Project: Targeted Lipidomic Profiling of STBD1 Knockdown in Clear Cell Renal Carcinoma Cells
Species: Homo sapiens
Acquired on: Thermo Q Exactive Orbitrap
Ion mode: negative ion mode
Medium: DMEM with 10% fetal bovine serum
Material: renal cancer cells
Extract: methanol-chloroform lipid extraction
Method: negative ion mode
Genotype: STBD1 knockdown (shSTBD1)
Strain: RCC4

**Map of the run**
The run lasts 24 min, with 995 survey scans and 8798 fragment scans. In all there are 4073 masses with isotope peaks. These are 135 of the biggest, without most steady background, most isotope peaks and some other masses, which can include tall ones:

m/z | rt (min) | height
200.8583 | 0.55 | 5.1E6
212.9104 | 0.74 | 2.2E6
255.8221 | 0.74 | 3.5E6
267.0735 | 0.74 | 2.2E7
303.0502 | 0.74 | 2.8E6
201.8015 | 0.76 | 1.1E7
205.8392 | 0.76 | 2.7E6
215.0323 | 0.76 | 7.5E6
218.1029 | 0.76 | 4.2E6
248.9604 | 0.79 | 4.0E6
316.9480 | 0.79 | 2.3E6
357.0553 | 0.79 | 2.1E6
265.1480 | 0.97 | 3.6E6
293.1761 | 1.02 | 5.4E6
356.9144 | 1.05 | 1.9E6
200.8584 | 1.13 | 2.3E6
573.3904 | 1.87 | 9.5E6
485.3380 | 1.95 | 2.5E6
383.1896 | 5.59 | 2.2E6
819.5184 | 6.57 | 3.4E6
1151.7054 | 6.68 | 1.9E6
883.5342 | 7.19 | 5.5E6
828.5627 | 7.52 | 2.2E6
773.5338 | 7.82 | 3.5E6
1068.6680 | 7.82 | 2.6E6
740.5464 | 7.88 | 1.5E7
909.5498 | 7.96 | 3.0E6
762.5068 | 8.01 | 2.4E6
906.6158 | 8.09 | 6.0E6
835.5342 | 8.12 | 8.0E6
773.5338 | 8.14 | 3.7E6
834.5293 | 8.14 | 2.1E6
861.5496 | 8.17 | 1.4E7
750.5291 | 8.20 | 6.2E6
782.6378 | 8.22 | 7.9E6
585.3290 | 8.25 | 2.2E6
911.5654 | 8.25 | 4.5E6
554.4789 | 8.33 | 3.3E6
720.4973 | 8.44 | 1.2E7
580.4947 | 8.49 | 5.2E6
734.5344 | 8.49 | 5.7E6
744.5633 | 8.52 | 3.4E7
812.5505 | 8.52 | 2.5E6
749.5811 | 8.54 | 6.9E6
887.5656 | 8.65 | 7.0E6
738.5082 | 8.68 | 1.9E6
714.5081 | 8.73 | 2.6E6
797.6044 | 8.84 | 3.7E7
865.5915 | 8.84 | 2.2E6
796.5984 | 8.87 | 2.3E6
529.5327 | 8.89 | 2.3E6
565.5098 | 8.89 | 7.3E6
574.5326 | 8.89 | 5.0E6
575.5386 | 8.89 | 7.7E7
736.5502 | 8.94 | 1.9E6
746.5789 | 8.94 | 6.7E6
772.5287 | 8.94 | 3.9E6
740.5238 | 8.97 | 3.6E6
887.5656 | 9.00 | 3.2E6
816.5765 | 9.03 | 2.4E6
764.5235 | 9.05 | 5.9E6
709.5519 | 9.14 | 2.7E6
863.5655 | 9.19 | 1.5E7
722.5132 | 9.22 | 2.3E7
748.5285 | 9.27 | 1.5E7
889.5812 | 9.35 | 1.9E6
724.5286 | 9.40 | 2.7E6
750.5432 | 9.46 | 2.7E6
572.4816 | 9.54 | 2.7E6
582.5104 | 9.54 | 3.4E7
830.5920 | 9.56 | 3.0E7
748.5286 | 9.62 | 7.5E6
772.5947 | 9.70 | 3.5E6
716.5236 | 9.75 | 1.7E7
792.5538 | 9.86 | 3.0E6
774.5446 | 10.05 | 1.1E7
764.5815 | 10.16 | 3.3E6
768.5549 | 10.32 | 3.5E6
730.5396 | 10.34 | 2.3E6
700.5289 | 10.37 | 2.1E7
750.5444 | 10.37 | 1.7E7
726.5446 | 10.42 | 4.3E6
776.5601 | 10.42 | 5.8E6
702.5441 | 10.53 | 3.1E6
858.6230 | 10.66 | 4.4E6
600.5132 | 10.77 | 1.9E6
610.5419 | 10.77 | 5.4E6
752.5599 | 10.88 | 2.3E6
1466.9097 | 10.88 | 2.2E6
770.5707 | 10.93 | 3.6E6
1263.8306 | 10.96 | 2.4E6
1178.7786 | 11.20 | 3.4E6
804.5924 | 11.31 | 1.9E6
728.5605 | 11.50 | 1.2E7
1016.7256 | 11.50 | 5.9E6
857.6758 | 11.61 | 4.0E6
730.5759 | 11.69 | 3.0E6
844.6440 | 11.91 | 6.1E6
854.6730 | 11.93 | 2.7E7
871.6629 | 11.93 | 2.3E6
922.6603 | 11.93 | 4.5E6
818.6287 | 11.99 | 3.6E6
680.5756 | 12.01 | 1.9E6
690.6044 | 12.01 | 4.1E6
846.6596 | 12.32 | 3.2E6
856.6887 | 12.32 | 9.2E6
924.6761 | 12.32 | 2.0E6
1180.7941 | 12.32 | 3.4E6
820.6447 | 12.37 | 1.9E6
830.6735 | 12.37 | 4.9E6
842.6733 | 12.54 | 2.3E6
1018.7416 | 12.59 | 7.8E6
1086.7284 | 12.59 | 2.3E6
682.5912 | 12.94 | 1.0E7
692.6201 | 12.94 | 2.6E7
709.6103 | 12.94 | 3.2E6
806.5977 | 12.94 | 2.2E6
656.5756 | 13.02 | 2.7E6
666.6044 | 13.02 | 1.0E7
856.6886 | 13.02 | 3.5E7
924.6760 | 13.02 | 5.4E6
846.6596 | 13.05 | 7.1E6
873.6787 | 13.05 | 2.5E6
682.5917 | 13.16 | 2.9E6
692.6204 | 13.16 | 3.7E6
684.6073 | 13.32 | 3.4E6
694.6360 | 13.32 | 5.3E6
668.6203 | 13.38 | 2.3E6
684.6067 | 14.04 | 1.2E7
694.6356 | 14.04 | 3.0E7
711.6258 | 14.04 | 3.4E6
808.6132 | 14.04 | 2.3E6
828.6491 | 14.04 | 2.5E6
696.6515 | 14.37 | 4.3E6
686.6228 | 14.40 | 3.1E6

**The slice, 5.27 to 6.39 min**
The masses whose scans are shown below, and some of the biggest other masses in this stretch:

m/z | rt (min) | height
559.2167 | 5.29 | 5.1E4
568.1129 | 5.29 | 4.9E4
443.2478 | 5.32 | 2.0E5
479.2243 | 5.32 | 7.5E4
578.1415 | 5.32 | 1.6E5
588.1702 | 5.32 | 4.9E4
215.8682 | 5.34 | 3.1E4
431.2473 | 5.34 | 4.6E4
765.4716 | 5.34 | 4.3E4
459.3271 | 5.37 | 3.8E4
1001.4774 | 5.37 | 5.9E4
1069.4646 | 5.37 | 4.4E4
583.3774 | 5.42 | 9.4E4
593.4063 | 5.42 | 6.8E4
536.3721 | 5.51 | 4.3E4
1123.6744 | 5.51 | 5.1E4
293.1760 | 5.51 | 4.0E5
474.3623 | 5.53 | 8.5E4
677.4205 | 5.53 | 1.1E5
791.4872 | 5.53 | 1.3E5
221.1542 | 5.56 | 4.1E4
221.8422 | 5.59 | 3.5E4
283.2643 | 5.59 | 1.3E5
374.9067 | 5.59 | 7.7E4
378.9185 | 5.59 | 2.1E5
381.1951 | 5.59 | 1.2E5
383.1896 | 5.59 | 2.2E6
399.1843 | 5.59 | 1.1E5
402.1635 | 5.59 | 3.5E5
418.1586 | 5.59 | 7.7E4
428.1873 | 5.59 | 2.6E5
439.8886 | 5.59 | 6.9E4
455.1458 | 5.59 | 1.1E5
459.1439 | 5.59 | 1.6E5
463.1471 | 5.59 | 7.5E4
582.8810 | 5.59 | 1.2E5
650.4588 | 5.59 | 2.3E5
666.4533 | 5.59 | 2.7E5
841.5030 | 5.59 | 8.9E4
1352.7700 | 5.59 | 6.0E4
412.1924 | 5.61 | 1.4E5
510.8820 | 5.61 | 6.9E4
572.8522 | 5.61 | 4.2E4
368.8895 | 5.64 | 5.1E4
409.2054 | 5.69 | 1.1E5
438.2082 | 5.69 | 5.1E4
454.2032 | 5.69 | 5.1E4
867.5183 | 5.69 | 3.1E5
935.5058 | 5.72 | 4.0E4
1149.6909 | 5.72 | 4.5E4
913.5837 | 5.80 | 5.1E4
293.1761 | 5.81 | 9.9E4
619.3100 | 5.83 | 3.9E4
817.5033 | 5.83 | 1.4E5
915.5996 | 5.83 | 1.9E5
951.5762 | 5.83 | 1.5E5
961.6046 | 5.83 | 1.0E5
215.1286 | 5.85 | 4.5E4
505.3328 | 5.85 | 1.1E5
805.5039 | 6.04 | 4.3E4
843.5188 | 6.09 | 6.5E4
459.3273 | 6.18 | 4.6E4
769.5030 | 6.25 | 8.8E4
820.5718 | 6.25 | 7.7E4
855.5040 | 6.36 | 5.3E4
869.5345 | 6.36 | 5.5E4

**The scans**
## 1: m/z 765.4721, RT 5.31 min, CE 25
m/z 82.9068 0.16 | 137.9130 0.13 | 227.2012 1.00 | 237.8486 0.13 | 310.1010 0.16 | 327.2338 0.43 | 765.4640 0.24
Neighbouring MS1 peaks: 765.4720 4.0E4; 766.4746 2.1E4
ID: Ion formula probably C42H70O10P-.

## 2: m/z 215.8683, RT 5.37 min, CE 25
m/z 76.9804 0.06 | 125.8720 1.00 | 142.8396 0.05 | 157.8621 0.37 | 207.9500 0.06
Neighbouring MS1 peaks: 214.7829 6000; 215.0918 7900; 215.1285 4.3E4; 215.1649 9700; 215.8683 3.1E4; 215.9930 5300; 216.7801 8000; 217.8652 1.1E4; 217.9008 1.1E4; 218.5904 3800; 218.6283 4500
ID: Likely inorganic or metal-containing ion.

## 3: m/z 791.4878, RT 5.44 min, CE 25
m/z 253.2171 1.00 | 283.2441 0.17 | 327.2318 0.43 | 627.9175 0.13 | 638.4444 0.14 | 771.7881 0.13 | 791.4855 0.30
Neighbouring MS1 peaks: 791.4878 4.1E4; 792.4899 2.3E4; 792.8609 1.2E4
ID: Likely formula C44H73O10P ([M-H]-, ion C44H72O10P-). Likely class: Glycerophospholipids.
Assigned peaks: 253.2171: C16H29O2- | 327.2318: C22H31O2- | 791.4855: C44H72O10P- precursor

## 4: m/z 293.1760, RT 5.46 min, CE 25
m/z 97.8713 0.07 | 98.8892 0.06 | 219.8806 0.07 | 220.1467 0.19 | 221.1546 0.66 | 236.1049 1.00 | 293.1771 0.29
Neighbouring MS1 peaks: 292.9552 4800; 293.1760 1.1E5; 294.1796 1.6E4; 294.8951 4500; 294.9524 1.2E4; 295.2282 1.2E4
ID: Composition C17H25O4-; not identified further.
Assigned peaks: 220.1467: C14H20O2-• | 221.1546: C14H21O2- | 236.1049: C13H16O4-• | 293.1771: C17H25O4- precursor

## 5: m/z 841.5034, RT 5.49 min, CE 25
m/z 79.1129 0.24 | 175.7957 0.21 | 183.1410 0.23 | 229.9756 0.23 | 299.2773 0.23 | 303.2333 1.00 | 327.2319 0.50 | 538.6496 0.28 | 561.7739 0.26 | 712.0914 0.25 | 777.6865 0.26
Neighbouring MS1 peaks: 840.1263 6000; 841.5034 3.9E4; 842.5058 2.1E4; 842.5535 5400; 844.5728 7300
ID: Ion formula probably C48H74O10P-.

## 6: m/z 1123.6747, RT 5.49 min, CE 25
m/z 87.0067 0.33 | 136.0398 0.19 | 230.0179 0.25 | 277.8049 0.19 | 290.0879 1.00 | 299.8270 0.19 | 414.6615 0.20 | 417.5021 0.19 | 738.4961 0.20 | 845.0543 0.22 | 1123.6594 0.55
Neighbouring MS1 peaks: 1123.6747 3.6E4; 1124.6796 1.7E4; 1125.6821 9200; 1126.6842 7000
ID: Likely formula C55H100N2O21 ([M-H]-, ion C55H99N2O21-).

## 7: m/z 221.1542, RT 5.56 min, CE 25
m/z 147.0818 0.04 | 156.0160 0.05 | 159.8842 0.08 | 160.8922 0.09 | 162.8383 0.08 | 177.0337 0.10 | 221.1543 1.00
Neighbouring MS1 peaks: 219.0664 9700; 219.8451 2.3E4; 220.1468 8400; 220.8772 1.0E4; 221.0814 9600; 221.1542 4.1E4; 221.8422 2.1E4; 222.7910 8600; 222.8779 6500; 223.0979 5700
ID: Likely inorganic or metal-containing ion. A better scan would help confirm this.

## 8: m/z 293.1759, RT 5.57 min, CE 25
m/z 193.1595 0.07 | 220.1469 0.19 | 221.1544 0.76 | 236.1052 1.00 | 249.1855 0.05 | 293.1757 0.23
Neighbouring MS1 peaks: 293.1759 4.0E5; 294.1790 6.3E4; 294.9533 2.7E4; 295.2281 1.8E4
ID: Composition C17H25O4-; not identified further.
Assigned peaks: 193.1595: C13H21O- | 220.1469: C14H20O2-• | 221.1544: C14H21O2- | 236.1052: C13H16O4-• | 249.1855: C16H25O2- | 293.1757: C17H25O4- precursor

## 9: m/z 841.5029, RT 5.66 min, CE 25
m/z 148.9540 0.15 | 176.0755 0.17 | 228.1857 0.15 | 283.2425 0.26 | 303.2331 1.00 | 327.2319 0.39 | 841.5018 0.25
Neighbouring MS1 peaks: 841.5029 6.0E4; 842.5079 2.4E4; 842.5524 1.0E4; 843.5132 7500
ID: Likely formula C48H75O10P ([M-H]-, ion C48H74O10P-). Likely class: Glycerophospholipids.
Assigned peaks: 283.2425: C21H31- | 303.2331: C20H31O2- | 327.2319: C22H31O2- | 841.5018: C48H74O10P- precursor

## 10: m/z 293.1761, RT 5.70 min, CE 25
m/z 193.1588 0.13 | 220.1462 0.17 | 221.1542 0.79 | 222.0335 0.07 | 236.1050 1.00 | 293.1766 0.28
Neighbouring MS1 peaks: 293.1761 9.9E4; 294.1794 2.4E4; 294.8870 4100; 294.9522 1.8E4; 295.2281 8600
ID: Likely formula C17H26O4 ([M-H]-, ion C17H25O4-).
Assigned peaks: 193.1588: C13H21O- | 220.1462: C14H20O2-• | 221.1542: C14H21O2- | 236.1050: C13H16O4-• | 293.1766: C17H25O4- precursor
Ranked candidates for C17H26O4 [M-H]-: CC(C)(C)C1=CC(O)(CCC(=O)O)C=C(C(C)(C)C)C1=O, p=0.37 | CCOC(=O)C1=CC(O)(C(C)(C)C)C(=O)C(C(C)(C)C)=C1, p=0.04 | (3,5-ditert-butyl-4-hydroxyphenyl) 3-hydroxypropanoate, CC(C)(C)c1cc(OC(=O)CCO)cc(C(C)(C)C)c1O, p=0.04 | not listed, p=0.55

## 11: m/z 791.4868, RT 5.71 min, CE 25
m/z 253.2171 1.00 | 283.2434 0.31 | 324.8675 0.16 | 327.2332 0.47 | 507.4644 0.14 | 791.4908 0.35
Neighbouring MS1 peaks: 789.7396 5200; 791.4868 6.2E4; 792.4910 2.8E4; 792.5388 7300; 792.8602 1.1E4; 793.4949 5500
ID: Likely formula C44H73O10P ([M-H]-, ion C44H72O10P-). Likely class: Glycerophospholipids.
Assigned peaks: 253.2171: C16H29O2- | 283.2434: C21H31- | 327.2332: C22H31O2- | 791.4908: C44H72O10P- precursor

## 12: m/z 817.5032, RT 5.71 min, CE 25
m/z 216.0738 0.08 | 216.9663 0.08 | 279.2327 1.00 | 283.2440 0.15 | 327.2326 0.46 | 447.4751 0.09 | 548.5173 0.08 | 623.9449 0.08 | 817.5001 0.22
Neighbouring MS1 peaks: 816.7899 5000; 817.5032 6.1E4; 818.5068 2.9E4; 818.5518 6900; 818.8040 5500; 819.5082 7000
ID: Likely formula C46H75O10P ([M-H]-, ion C46H74O10P-). Likely class: Glycerophospholipids.
Assigned peaks: 279.2327: C18H31O2- | 327.2326: C22H31O2- | 817.5001: C46H74O10P- precursor

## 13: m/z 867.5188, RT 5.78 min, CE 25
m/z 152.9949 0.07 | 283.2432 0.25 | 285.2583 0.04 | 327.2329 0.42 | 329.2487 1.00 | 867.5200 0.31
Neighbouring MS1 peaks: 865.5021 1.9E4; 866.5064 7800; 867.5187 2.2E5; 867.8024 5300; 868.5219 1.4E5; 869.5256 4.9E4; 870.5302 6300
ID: phosphatidylglycerol (or its isomer BMP); PG 22:5_22:6; C50H77O10P; [M-H]-.
Assigned peaks: 152.9949: C3H6O5P- | 283.2432: C21H31- | 285.2583: C21H33- | 327.2329: C22H31O2- | 329.2487: C22H33O2- | 867.5200: C50H76O10P- precursor

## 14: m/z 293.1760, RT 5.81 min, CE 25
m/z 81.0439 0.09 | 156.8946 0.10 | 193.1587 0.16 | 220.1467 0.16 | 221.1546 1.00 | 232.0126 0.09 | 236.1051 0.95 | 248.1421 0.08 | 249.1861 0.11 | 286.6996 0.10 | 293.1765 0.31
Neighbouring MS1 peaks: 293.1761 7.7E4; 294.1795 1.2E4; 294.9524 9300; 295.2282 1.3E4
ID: Composition C17H25O4-; not identified further.
Assigned peaks: 193.1587: C13H21O- | 220.1467: C14H20O2-• | 221.1546: C14H21O2- | 236.1051: C13H16O4-• | 249.1861: C16H25O2- | 293.1765: C17H25O4- precursor

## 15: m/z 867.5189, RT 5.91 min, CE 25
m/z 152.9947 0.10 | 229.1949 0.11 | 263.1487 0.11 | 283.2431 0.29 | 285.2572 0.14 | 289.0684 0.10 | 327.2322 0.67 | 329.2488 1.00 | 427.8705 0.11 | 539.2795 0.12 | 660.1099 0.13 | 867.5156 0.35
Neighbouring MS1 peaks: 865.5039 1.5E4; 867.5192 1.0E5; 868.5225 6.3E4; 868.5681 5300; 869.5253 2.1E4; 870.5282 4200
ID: Fragments are those of a phosphatidylglycerol (or its isomer BMP). Mass fits PG 22:5_22:6, C50H77O10P, as [M-H]-.
Assigned peaks: 283.2431: C21H31- | 289.0684: C8H18O9P- | 327.2322: C22H31O2- | 329.2488: C22H33O2- | 867.5156: C50H76O10P- precursor

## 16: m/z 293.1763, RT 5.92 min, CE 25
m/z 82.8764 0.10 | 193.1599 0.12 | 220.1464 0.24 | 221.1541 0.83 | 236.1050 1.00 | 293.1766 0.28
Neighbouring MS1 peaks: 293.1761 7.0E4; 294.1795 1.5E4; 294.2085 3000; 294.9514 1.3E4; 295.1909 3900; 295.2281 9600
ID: Likely formula C17H26O4 ([M-H]-, ion C17H25O4-).
Assigned peaks: 193.1599: C13H21O- | 220.1464: C14H20O2-• | 221.1541: C14H21O2- | 236.1050: C13H16O4-• | 293.1766: C17H25O4- precursor
Ranked candidates for C17H26O4 [M-H]-: CC(C)(C)C1=CC(O)(CCC(=O)O)C=C(C(C)(C)C)C1=O, p=0.05 | CCOC(=O)C1=CC(O)(C(C)(C)C)C(=O)C(C(C)(C)C)=C1, p=0.04 | CCOC(=O)c1cc(O)c(C(C)(C)C)c(C(C)(C)C)c1O (in silico), p=0.04 | not listed, p=0.87

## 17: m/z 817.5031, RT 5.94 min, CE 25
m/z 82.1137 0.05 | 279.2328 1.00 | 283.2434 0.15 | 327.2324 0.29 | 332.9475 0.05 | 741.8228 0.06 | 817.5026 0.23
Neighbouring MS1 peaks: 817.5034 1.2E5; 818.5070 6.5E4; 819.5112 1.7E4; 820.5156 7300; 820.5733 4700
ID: Likely formula C46H75O10P ([M-H]-, ion C46H74O10P-).
Assigned peaks: 279.2328: C18H31O2- | 283.2434: C21H31- | 327.2324: C22H31O2- | 817.5026: C46H74O10P- precursor

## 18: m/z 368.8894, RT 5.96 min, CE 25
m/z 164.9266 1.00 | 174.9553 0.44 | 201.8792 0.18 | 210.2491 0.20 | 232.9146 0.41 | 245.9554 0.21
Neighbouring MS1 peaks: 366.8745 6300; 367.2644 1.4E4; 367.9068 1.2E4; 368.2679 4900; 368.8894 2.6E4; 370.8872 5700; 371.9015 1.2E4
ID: Likely inorganic or metal-containing ion.

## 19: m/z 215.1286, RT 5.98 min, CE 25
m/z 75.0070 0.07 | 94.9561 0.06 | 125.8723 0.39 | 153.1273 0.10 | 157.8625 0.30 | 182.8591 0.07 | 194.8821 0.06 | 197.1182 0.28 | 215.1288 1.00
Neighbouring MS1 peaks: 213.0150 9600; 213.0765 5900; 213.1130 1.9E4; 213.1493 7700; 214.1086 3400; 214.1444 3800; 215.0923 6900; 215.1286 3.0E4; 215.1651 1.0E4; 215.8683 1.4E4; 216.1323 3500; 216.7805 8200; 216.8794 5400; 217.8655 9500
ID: Composition C11H19O4-; not identified further. A better scan would help confirm this.

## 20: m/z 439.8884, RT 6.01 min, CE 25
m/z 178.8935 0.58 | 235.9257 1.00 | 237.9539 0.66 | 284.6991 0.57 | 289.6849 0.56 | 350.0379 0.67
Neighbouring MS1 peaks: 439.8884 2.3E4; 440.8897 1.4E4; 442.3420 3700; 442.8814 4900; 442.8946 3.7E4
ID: Likely inorganic or metal-containing ion.

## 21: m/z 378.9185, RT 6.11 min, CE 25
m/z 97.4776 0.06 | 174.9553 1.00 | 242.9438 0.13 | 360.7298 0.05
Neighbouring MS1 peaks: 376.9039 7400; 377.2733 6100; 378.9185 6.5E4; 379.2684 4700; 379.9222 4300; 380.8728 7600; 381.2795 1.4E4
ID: Likely inorganic or metal-containing ion. A better scan would help confirm this.

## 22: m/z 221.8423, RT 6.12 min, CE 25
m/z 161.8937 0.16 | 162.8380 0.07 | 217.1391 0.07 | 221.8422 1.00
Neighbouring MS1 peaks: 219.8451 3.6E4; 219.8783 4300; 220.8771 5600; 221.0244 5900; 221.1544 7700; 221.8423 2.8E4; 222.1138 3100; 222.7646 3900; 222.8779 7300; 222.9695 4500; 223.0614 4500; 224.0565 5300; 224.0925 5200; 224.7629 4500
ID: Likely inorganic or metal-containing ion. A better scan would help confirm this.

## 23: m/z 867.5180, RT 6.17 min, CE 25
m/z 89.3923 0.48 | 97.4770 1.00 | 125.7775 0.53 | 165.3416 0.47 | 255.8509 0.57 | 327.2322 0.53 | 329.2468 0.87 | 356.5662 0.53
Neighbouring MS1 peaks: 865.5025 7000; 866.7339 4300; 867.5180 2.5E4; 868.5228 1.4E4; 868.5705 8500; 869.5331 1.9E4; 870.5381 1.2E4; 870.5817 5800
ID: Ion formula probably C50H76O10P-. Much of the strong signal is not assigned to this ion.

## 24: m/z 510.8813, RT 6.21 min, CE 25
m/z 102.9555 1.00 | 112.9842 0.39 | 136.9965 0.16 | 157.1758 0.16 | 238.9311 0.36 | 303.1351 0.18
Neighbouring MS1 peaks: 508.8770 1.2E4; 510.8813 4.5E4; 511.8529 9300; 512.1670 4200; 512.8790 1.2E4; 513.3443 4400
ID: Likely inorganic or metal-containing ion.

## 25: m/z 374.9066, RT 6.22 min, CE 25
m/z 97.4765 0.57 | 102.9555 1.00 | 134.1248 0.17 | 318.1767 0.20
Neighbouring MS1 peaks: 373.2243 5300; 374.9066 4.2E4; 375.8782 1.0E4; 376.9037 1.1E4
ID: Probably not a sample metabolite as such: salt cluster ion, C5H5O10ClNa5-. A better scan would help confirm this.

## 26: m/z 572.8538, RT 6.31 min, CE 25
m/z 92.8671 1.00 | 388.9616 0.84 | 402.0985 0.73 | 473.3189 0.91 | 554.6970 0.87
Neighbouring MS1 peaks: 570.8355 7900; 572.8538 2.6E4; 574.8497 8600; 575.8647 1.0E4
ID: Likely inorganic or metal-containing ion.

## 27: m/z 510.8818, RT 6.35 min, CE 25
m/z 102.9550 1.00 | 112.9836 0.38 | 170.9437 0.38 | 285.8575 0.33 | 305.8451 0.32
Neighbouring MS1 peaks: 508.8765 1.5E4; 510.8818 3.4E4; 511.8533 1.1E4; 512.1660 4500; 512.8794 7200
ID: Likely inorganic or metal-containing ion.

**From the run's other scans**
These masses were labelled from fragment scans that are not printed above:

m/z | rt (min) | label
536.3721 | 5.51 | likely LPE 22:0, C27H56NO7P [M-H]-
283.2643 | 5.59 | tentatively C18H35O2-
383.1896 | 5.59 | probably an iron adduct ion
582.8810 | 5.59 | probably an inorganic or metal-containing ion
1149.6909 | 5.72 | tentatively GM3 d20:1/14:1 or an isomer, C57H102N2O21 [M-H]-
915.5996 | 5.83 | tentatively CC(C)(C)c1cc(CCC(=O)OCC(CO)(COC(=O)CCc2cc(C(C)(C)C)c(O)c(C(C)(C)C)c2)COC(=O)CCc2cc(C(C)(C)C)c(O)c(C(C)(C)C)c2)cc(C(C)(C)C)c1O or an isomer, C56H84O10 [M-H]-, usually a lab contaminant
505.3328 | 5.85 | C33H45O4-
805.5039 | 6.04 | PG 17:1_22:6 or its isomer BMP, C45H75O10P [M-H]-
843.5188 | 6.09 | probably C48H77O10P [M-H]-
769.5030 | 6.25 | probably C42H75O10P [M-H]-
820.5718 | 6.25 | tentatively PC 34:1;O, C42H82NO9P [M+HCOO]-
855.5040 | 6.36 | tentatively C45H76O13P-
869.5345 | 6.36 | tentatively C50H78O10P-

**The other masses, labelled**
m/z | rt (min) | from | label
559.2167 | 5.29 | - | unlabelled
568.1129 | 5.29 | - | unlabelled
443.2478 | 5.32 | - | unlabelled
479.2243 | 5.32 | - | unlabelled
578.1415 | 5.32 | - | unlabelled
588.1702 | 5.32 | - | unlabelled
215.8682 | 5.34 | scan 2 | probably an inorganic or metal-containing ion
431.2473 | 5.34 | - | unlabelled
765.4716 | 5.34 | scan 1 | tentatively C42H70O10P-
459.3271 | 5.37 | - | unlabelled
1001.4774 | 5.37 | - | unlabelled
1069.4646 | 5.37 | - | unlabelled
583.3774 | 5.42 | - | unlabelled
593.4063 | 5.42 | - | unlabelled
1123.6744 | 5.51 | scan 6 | probably C55H100N2O21 [M-H]-
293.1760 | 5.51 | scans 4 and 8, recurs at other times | C17H25O4- (perhaps background, or a peak's tail)
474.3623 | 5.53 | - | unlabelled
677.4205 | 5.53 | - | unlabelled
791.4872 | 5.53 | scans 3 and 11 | probably C44H73O10P [M-H]-
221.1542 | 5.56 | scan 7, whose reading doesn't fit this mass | unlabelled
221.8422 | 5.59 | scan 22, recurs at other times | probably an inorganic or metal-containing ion (perhaps background, or a peak's tail)
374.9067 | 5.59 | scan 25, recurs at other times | probably a salt cluster ion (perhaps background, or a peak's tail)
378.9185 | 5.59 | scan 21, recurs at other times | probably an inorganic or metal-containing ion (perhaps background, or a peak's tail)
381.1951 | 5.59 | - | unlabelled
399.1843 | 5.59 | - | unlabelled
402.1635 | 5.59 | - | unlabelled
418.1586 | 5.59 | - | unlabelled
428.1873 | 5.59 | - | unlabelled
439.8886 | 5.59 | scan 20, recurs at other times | probably an inorganic or metal-containing ion (perhaps background, or a peak's tail)
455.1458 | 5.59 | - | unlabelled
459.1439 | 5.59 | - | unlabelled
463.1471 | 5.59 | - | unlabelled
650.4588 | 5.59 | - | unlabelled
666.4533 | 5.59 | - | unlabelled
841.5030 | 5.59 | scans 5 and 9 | probably C48H75O10P [M-H]-
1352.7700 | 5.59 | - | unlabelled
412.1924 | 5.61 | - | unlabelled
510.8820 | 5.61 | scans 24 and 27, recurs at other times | probably an inorganic or metal-containing ion (perhaps background, or a peak's tail)
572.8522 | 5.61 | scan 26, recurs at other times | probably an inorganic or metal-containing ion (perhaps background, or a peak's tail)
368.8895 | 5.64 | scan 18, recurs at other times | probably an inorganic or metal-containing ion (perhaps background, or a peak's tail)
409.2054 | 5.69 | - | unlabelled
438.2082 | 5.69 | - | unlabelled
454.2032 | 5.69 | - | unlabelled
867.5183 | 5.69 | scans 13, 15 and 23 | PG 22:5_22:6 or its isomer BMP, C50H77O10P [M-H]-
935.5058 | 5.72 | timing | probably [M-H+HCOONa]- of the molecule that gives 867.5183 (PG 22:5_22:6 or its isomer BMP)
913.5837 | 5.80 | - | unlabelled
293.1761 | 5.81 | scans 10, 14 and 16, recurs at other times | probably C17H26O4 [M-H]- (perhaps background, or a peak's tail)
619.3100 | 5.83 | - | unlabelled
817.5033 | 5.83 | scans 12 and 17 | probably C46H75O10P [M-H]-
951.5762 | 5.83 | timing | probably [M+Cl]- of the molecule that gives 915.5996 (C56H84O10), usually a lab contaminant
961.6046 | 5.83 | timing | probably [M+HCOO]- of the molecule that gives 915.5996 (C56H84O10), usually a lab contaminant
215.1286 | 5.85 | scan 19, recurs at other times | probably C11H19O4- (perhaps background, or a peak's tail)
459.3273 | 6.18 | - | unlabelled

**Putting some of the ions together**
- At 5.69 min, 2 masses probably come from one molecule, PG 22:5_22:6 or its isomer BMP (C50H77O10P): 867.5183 [M-H]- and 935.5058 [M-H+HCOONa]-.
- At 5.83 min, 3 masses probably come from one molecule, tentatively CC(C)(C)c1cc(CCC(=O)OCC(CO)(COC(=O)CCc2cc(C(C)(C)C)c(O)c(C(C)(C)C)c2)COC(=O)CCc2cc(C(C)(C)C)c(O)c(C(C)(C)C)c2)cc(C(C)(C)C)c1O or an isomer (C56H84O10), usually a lab contaminant: 915.5996 [M-H]-, 961.6046 [M+HCOO]- and 951.5762 [M+Cl]-.